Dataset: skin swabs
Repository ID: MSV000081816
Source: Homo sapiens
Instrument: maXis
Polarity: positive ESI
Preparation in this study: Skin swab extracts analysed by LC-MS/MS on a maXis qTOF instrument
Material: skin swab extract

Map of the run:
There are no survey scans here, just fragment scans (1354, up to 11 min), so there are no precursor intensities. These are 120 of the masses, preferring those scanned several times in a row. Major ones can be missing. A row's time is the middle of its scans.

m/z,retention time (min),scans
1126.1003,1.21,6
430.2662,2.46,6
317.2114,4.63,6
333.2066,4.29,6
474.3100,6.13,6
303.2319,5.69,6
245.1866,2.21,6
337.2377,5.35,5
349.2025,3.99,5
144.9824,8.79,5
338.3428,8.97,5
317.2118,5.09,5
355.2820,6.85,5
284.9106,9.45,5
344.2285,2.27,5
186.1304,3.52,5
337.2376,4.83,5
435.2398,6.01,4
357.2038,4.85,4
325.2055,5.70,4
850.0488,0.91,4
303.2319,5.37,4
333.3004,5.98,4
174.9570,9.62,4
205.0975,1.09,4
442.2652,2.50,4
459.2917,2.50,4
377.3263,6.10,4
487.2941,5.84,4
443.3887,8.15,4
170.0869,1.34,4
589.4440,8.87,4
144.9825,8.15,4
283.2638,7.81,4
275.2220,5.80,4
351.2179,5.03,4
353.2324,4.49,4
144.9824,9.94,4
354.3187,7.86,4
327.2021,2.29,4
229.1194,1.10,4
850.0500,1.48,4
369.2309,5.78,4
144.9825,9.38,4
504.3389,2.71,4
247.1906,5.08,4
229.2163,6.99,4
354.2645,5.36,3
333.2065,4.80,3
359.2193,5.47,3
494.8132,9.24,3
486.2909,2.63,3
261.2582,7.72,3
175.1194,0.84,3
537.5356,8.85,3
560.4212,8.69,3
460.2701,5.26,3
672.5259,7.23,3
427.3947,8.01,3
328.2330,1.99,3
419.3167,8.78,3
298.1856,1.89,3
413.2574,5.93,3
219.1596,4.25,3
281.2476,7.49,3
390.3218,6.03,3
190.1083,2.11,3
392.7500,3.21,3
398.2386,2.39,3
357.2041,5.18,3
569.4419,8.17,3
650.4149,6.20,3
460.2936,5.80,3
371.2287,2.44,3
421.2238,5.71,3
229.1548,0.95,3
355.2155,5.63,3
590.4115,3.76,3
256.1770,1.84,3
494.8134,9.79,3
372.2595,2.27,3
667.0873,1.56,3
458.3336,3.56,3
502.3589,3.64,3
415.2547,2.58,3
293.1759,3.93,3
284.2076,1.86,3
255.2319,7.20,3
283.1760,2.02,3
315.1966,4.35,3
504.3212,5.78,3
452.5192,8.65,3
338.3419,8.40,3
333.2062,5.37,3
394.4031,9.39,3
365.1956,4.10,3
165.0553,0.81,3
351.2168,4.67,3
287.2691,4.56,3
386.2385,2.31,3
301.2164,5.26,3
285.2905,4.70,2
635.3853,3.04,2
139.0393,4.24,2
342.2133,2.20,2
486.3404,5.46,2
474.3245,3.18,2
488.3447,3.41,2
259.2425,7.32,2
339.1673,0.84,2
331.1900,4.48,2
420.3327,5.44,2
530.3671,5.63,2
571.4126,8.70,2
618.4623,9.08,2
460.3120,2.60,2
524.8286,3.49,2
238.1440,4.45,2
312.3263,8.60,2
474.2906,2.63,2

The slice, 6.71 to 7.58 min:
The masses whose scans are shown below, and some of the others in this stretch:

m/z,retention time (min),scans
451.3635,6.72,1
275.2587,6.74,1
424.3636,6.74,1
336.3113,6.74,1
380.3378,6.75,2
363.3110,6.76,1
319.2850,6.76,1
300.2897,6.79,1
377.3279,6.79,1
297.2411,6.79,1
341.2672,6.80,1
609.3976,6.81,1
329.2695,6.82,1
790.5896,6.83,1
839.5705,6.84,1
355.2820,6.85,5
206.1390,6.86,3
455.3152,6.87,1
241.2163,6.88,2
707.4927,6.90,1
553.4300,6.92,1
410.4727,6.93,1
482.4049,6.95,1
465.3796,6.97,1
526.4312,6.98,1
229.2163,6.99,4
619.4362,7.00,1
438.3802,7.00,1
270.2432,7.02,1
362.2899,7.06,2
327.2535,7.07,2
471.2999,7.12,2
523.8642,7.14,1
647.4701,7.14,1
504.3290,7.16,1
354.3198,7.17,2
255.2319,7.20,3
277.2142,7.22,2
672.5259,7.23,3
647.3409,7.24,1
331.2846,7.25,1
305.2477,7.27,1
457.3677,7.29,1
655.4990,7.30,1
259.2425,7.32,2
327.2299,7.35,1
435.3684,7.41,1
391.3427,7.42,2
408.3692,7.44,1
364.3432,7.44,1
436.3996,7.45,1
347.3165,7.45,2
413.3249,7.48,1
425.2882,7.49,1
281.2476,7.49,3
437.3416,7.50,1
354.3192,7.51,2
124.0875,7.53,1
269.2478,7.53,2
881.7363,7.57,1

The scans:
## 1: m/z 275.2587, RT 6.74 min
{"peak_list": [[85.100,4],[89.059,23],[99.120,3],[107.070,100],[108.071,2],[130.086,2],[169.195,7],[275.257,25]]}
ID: Likely 2-(2-dodecoxyethoxy)ethanol, CCCCCCCCCCCCOCCOCCO or a close isomer (C16H34O3, [M+H]+).
Fragment ions:
85.100 C6H13+
107.070 C4H11O3+
169.195 C12H25+
275.257 precursor

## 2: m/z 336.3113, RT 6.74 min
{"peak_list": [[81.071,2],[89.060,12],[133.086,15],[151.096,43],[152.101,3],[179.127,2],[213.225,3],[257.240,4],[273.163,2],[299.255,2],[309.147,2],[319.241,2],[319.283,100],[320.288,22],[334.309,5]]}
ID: Likely Triethylene Glycol Monododecyl Ether, CCCCCCCCCCCCOCCOCCOCCO or a close isomer (C18H38O4, [M+NH4]+). Likely class: Organooxygen compounds.
Fragment ions:
151.096 C6H15O4+
319.283 C18H39O4+ loss of NH3

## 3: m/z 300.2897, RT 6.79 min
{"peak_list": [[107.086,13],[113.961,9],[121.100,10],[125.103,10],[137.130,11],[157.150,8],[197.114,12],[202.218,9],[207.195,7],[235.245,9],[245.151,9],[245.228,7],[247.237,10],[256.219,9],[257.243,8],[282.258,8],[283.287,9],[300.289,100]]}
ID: Tentative composition C18H38NO2+.

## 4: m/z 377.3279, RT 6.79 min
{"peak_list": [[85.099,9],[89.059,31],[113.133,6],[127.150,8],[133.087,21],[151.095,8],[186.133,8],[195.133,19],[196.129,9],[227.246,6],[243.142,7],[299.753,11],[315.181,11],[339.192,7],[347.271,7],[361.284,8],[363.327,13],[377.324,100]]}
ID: Tentative composition C21H45O5+.

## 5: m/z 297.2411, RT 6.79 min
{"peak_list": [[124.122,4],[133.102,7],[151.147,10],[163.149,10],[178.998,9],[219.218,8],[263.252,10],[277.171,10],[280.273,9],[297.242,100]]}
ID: Elutes with scan 1, and together they fit one molecule, C16H34O3, as [M+H]+ there and [M+Na]+ here. The ion is then C16H34NaO3+.

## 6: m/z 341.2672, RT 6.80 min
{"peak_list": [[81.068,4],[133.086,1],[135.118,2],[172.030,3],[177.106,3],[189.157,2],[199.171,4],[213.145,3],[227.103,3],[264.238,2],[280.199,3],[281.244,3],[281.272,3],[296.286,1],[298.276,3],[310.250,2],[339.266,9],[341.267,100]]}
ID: Comes out with scan 2, and the two masses fit one molecule, C18H38O4, as [M+NH4]+ there and [M+Na]+ here. So this ion is probably C18H38NaO4+.

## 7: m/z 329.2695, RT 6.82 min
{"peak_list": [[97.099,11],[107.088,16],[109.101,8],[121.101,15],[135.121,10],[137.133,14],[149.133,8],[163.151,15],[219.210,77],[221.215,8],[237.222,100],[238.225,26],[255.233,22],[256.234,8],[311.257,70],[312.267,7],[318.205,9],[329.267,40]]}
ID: Probably MG 16:1, C19H36O4, as [M+H]+.
Fragment ions:
109.101 C8H13+
121.101 C9H13+
137.133 C10H17+
149.133 C11H17+
219.210 C16H27+
237.222 C16H29O+ loss of C3H8O3
255.233 C16H31O2+ loss of C3H6O2
311.257 C19H35O3+ loss of H2O
329.267 precursor

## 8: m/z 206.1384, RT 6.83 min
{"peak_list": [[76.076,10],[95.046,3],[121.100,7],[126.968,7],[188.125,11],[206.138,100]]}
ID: Composition C9H20NO4+; not identified further.

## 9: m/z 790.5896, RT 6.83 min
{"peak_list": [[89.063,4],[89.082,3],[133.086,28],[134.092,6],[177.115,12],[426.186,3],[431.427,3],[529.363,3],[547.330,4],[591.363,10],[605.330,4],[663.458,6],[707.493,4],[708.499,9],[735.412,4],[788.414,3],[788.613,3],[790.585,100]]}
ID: Tentative composition C39H84NO14+. The call may need more than this one scan.
Fragment ions:
133.086 C6H13O3+
431.427 C30H55O+
529.363 C25H53O11+
547.330 C24H51O13+
591.363 C26H55O14+
790.585 precursor

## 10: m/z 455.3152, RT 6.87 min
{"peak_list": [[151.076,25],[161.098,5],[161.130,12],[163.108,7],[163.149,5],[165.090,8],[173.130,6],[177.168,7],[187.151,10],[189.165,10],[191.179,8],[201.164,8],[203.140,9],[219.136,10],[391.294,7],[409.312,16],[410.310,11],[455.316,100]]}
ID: Tentative composition C29H43O4+.
Fragment ions:
151.076 C9H11O2+
163.149 C12H19+
165.090 C10H13O2+
189.165 C14H21+
191.179 C14H23+
201.164 C15H21+
219.136 C14H19O2+
391.294 C28H39O+ loss of CH2O2 + H2O
409.312 C28H41O2+ loss of CH2O2
455.316 precursor

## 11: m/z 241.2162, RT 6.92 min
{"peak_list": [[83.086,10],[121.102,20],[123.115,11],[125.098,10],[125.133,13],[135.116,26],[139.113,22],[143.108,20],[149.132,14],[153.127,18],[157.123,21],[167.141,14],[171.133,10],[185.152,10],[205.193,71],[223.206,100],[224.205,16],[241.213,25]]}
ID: Ion C15H29O2+, likely [M+H]+ of C15H28O2; structure open.
Fragment ions:
83.086 C6H11+
121.102 C9H13+
123.115 C9H15+
125.133 C9H17+
139.113 C9H15O+
143.108 C8H15O2+ loss of C7H14
153.127 C10H17O+ loss of C5H12O
157.123 C9H17O2+ loss of C6H12
185.152 C11H21O2+ loss of C4H8
205.193 C15H25+ loss of 2 H2O
223.206 C15H27O+ loss of H2O
241.213 precursor

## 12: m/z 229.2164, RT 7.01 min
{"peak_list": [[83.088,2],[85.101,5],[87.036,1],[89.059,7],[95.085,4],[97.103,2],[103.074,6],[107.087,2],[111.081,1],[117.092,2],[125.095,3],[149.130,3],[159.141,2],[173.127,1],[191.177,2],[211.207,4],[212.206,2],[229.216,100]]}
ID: Composition C14H29O2+; not identified further.
Fragment ions:
85.101 C6H13+
95.085 C7H11+
97.103 C7H13+
103.074 C5H11O2+
107.087 C8H11+
111.081 C7H11O+
117.092 C6H13O2+
125.095 C8H13O+
211.207 C14H27O+ loss of H2O
229.216 precursor

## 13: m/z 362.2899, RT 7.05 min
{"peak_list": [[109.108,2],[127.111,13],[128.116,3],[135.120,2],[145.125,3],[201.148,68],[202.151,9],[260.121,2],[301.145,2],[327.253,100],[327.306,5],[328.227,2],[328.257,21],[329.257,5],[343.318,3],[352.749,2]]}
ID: Ion C19H40NO5+, likely [M+NH4]+ of C19H36O5; structure open.
Fragment ions:
127.111 C8H15O+
201.148 C11H21O3+
327.253 C19H35O4+ loss of H2O + NH3

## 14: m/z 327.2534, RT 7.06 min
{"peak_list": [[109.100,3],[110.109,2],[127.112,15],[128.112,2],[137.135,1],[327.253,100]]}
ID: Elutes with scan 13, and together they fit one molecule, C19H36O5, as [M+NH4]+ there and [M+H-H2O]+ here. So this ion is probably C19H35O4+.
Fragment ions:
109.100 C8H13+
127.112 C8H15O+
327.253 precursor

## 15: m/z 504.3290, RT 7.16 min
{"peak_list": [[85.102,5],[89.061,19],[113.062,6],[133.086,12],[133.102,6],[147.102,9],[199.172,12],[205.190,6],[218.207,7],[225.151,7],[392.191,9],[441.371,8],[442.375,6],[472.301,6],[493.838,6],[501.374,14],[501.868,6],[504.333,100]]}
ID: Neutral losses: CH4O to 472.301. Low-mass fragments fit 89.061 C4H9O2+, 85.102 C6H13+. Often a marker: 89.061 (polyethylene glycol unit); isomers are possible. Formula: undetermined. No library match.

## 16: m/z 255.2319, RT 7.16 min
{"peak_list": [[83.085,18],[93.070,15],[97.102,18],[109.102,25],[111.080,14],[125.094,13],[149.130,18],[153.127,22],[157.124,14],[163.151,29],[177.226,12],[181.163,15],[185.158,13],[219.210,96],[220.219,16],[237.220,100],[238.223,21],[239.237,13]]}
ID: Composition C16H31O2+; not identified further.
Fragment ions:
83.085 C6H11+
93.070 C7H9+
97.102 C7H13+
109.102 C8H13+
111.080 C7H11O+
153.127 C10H17O+
157.124 C9H17O2+ loss of C7H14
219.210 C16H27+ loss of 2 H2O
237.220 C16H29O+ loss of H2O

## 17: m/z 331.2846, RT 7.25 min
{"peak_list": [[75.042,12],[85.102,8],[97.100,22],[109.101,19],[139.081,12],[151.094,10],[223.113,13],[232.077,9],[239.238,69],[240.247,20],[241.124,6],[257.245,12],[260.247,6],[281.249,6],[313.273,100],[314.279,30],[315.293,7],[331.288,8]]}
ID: [M+H]+ of C19H38O4. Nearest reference: MG 16:0; the fit is partial.
Fragment ions:
75.042 C3H7O2+
85.102 C6H13+
97.100 C7H13+
109.101 C8H13+
239.238 C16H31O+ loss of C3H8O3
257.245 C16H33O2+ loss of C3H6O2
313.273 C19H37O3+ loss of H2O
331.288 precursor

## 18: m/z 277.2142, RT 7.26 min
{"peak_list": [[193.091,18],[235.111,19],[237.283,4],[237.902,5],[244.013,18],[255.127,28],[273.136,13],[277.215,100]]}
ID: Composition C16H30NaO2+; not identified further. Another ion of the same compound would help confirm this.

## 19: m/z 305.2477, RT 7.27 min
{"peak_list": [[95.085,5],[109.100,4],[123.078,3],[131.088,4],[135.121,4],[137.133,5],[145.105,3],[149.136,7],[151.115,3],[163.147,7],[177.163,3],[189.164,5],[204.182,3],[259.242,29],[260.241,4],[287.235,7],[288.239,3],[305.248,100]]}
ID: Composition C20H33O2+; not identified further.
Fragment ions:
95.085 C7H11+
109.100 C8H13+
123.078 C8H11O+
137.133 C10H17+
163.147 C12H19+
177.163 C13H21+
189.164 C14H21+
259.242 C19H31+ loss of CH2O2
287.235 C20H31O+ loss of H2O
305.248 precursor

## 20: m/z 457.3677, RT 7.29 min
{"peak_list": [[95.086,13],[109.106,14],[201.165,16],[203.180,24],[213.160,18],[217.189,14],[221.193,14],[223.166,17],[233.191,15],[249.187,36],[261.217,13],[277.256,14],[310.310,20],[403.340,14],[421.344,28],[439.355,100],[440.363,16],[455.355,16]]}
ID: Composition C30H49O3+; not identified further.
Fragment ions:
95.086 C7H11+
201.165 C15H21+
203.180 C15H23+
233.191 C16H25O+
249.187 C16H25O2+
421.344 C30H45O+ loss of 2 H2O
439.355 C30H47O2+ loss of H2O

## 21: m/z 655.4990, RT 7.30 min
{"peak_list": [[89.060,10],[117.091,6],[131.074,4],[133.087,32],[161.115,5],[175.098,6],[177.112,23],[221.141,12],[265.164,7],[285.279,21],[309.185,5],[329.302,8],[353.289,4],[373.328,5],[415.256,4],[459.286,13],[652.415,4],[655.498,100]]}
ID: Ion C34H71O11+, likely [M+H]+ of C34H70O11; structure open. Likely class: Organooxygen compounds.
Possible structures for C34H70O11 [M+H]+ (probability):
CCCCCCCCCCCCCCOCCOCCOCCOCCOCCOCCOCCOCCOCCOCCO, p=47%
something else, p=53%
Fragment ions:
89.060 C4H9O2+
117.091 C6H13O2+
133.087 C6H13O3+
177.112 C8H17O4+
265.164 C12H25O6+
285.279 C18H37O2+
309.185 C21H25O2+
329.302 C20H41O3+
373.328 C22H45O4+
415.256 C18H39O10+
655.498 precursor

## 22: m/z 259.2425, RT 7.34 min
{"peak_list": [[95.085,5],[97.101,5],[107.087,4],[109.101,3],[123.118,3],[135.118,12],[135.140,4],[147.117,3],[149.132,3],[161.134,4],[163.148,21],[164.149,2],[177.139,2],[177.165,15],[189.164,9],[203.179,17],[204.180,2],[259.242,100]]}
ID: Composition C19H31+; not identified further.
Fragment ions:
95.085 C7H11+
97.101 C7H13+
107.087 C8H11+
109.101 C8H13+
123.118 C9H15+
135.118 C10H15+
147.117 C11H15+
149.132 C11H17+
161.134 C12H17+ loss of C7H14
163.148 C12H19+ loss of C7H12
177.165 C13H21+ loss of C6H10
189.164 C14H21+ loss of C5H10
203.179 C15H23+ loss of C4H8
259.242 precursor

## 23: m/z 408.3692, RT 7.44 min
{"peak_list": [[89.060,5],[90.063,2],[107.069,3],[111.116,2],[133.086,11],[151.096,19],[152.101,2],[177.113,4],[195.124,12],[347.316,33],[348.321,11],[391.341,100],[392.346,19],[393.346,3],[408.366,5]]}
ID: Tentatively 2-[2-[2-(2-tetradecoxyethoxy)ethoxy]ethoxy]ethanol, CCCCCCCCCCCCCCOCCOCCOCCOCCO or a related isomer (C22H46O5, [M+NH4]+). Likely class: Organooxygen compounds.
Fragment ions:
151.096 C6H15O4+
195.124 C8H19O5+
347.316 C20H43O4+ loss of C2H7NO
391.341 C22H47O5+ loss of NH3
408.366 precursor

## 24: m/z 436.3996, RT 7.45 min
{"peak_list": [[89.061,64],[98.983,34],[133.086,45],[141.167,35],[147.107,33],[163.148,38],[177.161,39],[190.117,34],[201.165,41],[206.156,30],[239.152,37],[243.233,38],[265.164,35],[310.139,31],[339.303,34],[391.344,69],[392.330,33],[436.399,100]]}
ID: Neutral losses: C2H7N to 391.344. Low-mass fragments fit 89.061 C4H9O2+. Often a marker: 89.061 (polyethylene glycol unit); isomers are possible. Formula: undetermined. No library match.

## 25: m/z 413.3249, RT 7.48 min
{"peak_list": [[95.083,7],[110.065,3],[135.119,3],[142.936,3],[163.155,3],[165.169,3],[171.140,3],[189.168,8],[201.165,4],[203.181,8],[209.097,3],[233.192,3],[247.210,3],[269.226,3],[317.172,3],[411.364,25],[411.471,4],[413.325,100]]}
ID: Comes out with scan 23, and the two masses fit one molecule, C22H46O5, as [M+NH4]+ there and [M+Na]+ here. So this ion is probably C22H46NaO5+.

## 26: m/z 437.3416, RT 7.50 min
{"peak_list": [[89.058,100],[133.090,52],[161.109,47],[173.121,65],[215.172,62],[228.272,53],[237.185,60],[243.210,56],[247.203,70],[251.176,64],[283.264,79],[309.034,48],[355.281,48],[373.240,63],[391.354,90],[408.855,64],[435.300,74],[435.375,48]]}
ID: Tentative composition C30H45O2+. Another ion of the same compound would help confirm this. Much of the strong signal is not assigned to this ion.

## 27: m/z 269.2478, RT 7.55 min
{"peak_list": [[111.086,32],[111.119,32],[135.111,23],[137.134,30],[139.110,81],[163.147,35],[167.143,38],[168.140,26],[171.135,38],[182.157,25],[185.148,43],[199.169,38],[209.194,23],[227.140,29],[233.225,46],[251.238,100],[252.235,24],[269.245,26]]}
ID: Tentatively the lipid FA 17:1 (C17H32O2, [M+H]+). Much of the strong signal is not assigned to this ion.

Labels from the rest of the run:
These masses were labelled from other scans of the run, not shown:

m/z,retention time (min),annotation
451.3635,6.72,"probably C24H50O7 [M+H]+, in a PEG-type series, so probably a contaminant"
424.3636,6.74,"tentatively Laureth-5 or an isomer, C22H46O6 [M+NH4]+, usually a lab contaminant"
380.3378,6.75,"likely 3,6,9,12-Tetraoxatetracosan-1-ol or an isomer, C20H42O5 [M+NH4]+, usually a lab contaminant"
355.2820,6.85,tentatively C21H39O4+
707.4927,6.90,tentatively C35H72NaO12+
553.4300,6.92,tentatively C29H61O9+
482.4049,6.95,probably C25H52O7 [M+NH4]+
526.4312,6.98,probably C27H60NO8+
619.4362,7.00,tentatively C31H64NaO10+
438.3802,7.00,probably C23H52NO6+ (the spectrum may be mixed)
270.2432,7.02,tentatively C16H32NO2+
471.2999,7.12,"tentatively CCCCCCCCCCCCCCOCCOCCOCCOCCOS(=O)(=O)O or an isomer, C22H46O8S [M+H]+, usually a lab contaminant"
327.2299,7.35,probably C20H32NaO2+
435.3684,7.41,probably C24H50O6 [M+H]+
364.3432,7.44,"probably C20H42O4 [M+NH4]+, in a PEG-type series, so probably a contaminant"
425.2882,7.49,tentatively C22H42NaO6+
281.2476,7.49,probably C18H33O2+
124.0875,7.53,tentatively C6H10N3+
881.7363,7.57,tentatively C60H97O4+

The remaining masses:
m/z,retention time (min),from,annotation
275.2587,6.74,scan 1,"likely 2-(2-dodecoxyethoxy)ethanol or an isomer, C16H34O3 [M+H]+, usually a lab contaminant"
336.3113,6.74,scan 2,"likely Triethylene Glycol Monododecyl Ether or an isomer, C18H38O4 [M+NH4]+, usually a lab contaminant"
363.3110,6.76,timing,"probably [M+H]+ of the molecule that gives 380.3378 (likely 3,6,9,12-Tetraoxatetracosan-1-ol or an isomer), usually a lab contaminant"
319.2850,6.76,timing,"probably [M+H]+ of the molecule that gives 336.3113 (likely Triethylene Glycol Monododecyl Ether or an isomer), usually a lab contaminant"
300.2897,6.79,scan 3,tentatively C18H38NO2+
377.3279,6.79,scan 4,tentatively C21H45O5+
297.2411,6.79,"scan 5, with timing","probably [M+Na]+ of the molecule that gives 275.2587 (likely 2-(2-dodecoxyethoxy)ethanol or an isomer), usually a lab contaminant"
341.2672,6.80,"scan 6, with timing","probably [M+Na]+ of the molecule that gives 336.3113 (likely Triethylene Glycol Monododecyl Ether or an isomer), usually a lab contaminant"
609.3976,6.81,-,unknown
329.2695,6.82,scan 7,"likely MG 16:1, C19H36O4 [M+H]+"
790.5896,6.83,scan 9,tentatively C39H84NO14+
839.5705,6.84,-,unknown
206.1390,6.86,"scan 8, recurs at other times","probably C9H20NO4+ (perhaps background, or a peak's tail)"
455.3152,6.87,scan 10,tentatively C29H43O4+
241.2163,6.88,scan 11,probably C15H28O2 [M+H]+
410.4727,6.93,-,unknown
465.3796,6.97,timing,probably [M+H]+ of the molecule that gives 482.4049 (C25H52O7)
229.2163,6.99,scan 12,C14H29O2+
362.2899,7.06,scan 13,probably C19H36O5 [M+NH4]+
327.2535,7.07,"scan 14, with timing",probably [M+H-H2O]+ of the molecule that gives 362.2899 (C19H36O5)
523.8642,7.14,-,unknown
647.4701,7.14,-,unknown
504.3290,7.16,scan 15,unknown
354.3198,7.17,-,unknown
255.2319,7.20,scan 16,C16H31O2+
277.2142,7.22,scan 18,probably C16H30NaO2+
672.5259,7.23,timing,probably [M+NH4]+ of the molecule that gives 655.4990 (C34H70O11)
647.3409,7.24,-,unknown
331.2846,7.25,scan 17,"tentatively MG 16:0 or an isomer, C19H38O4 [M+H]+"
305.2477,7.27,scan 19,C20H33O2+
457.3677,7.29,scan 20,C30H49O3+
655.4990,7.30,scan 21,probably C34H70O11 [M+H]+
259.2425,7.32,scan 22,C19H31+
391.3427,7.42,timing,"probably [M+H]+ of the molecule that gives 408.3692 (C22H46O5), usually a lab contaminant"
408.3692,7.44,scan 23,"tentatively 2-[2-[2-(2-tetradecoxyethoxy)ethoxy]ethoxy]ethanol or an isomer, C22H46O5 [M+NH4]+, usually a lab contaminant"
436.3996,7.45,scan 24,unknown
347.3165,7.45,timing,"probably [M+H]+ of the molecule that gives 364.3432 (C20H42O4), in a PEG-type series, so probably a contaminant"
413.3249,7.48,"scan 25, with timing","probably [M+Na]+ of the molecule that gives 408.3692 (C22H46O5), usually a lab contaminant"
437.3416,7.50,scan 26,tentatively C30H45O2+ (the spectrum may be mixed)
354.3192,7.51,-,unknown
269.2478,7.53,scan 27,"tentatively FA 17:1, C17H32O2 [M+H]+ (the spectrum may be mixed)"

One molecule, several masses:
- At 6.74 min, 2 masses probably come from one molecule, likely 2-(2-dodecoxyethoxy)ethanol or an isomer (C16H34O3), usually a lab contaminant: 275.2587 [M+H]+ and 297.2411 [M+Na]+.
- At 6.74 min, 3 masses probably come from one molecule, likely Triethylene Glycol Monododecyl Ether or an isomer (C18H38O4), usually a lab contaminant: 336.3113 [M+NH4]+, 319.2850 [M+H]+ and 341.2672 [M+Na]+.
- At 6.75 min, 2 masses probably come from one molecule, likely 3,6,9,12-Tetraoxatetracosan-1-ol or an isomer (C20H42O5), usually a lab contaminant: 380.3378 [M+NH4]+ and 363.3110 [M+H]+.
- At 6.95 min, 2 masses probably come from one molecule, C25H52O7: 482.4049 [M+NH4]+ and 465.3796 [M+H]+.
- At 7.06 min, 2 masses probably come from one molecule, C19H36O5: 362.2899 [M+NH4]+ and 327.2535 [M+H-H2O]+.
- At 7.30 min, 2 masses probably come from one molecule, C34H70O11: 655.4990 [M+H]+ and 672.5259 [M+NH4]+.
- At 7.44 min, 3 masses probably come from one molecule, tentatively 2-[2-[2-(2-tetradecoxyethoxy)ethoxy]ethoxy]ethanol or an isomer (C22H46O5), usually a lab contaminant: 408.3692 [M+NH4]+, 391.3427 [M+H]+ and 413.3249 [M+Na]+.
- At 7.44 min, 2 masses probably come from one molecule, C20H42O4, in a PEG-type series, so probably a contaminant: 364.3432 [M+NH4]+ and 347.3165 [M+H]+.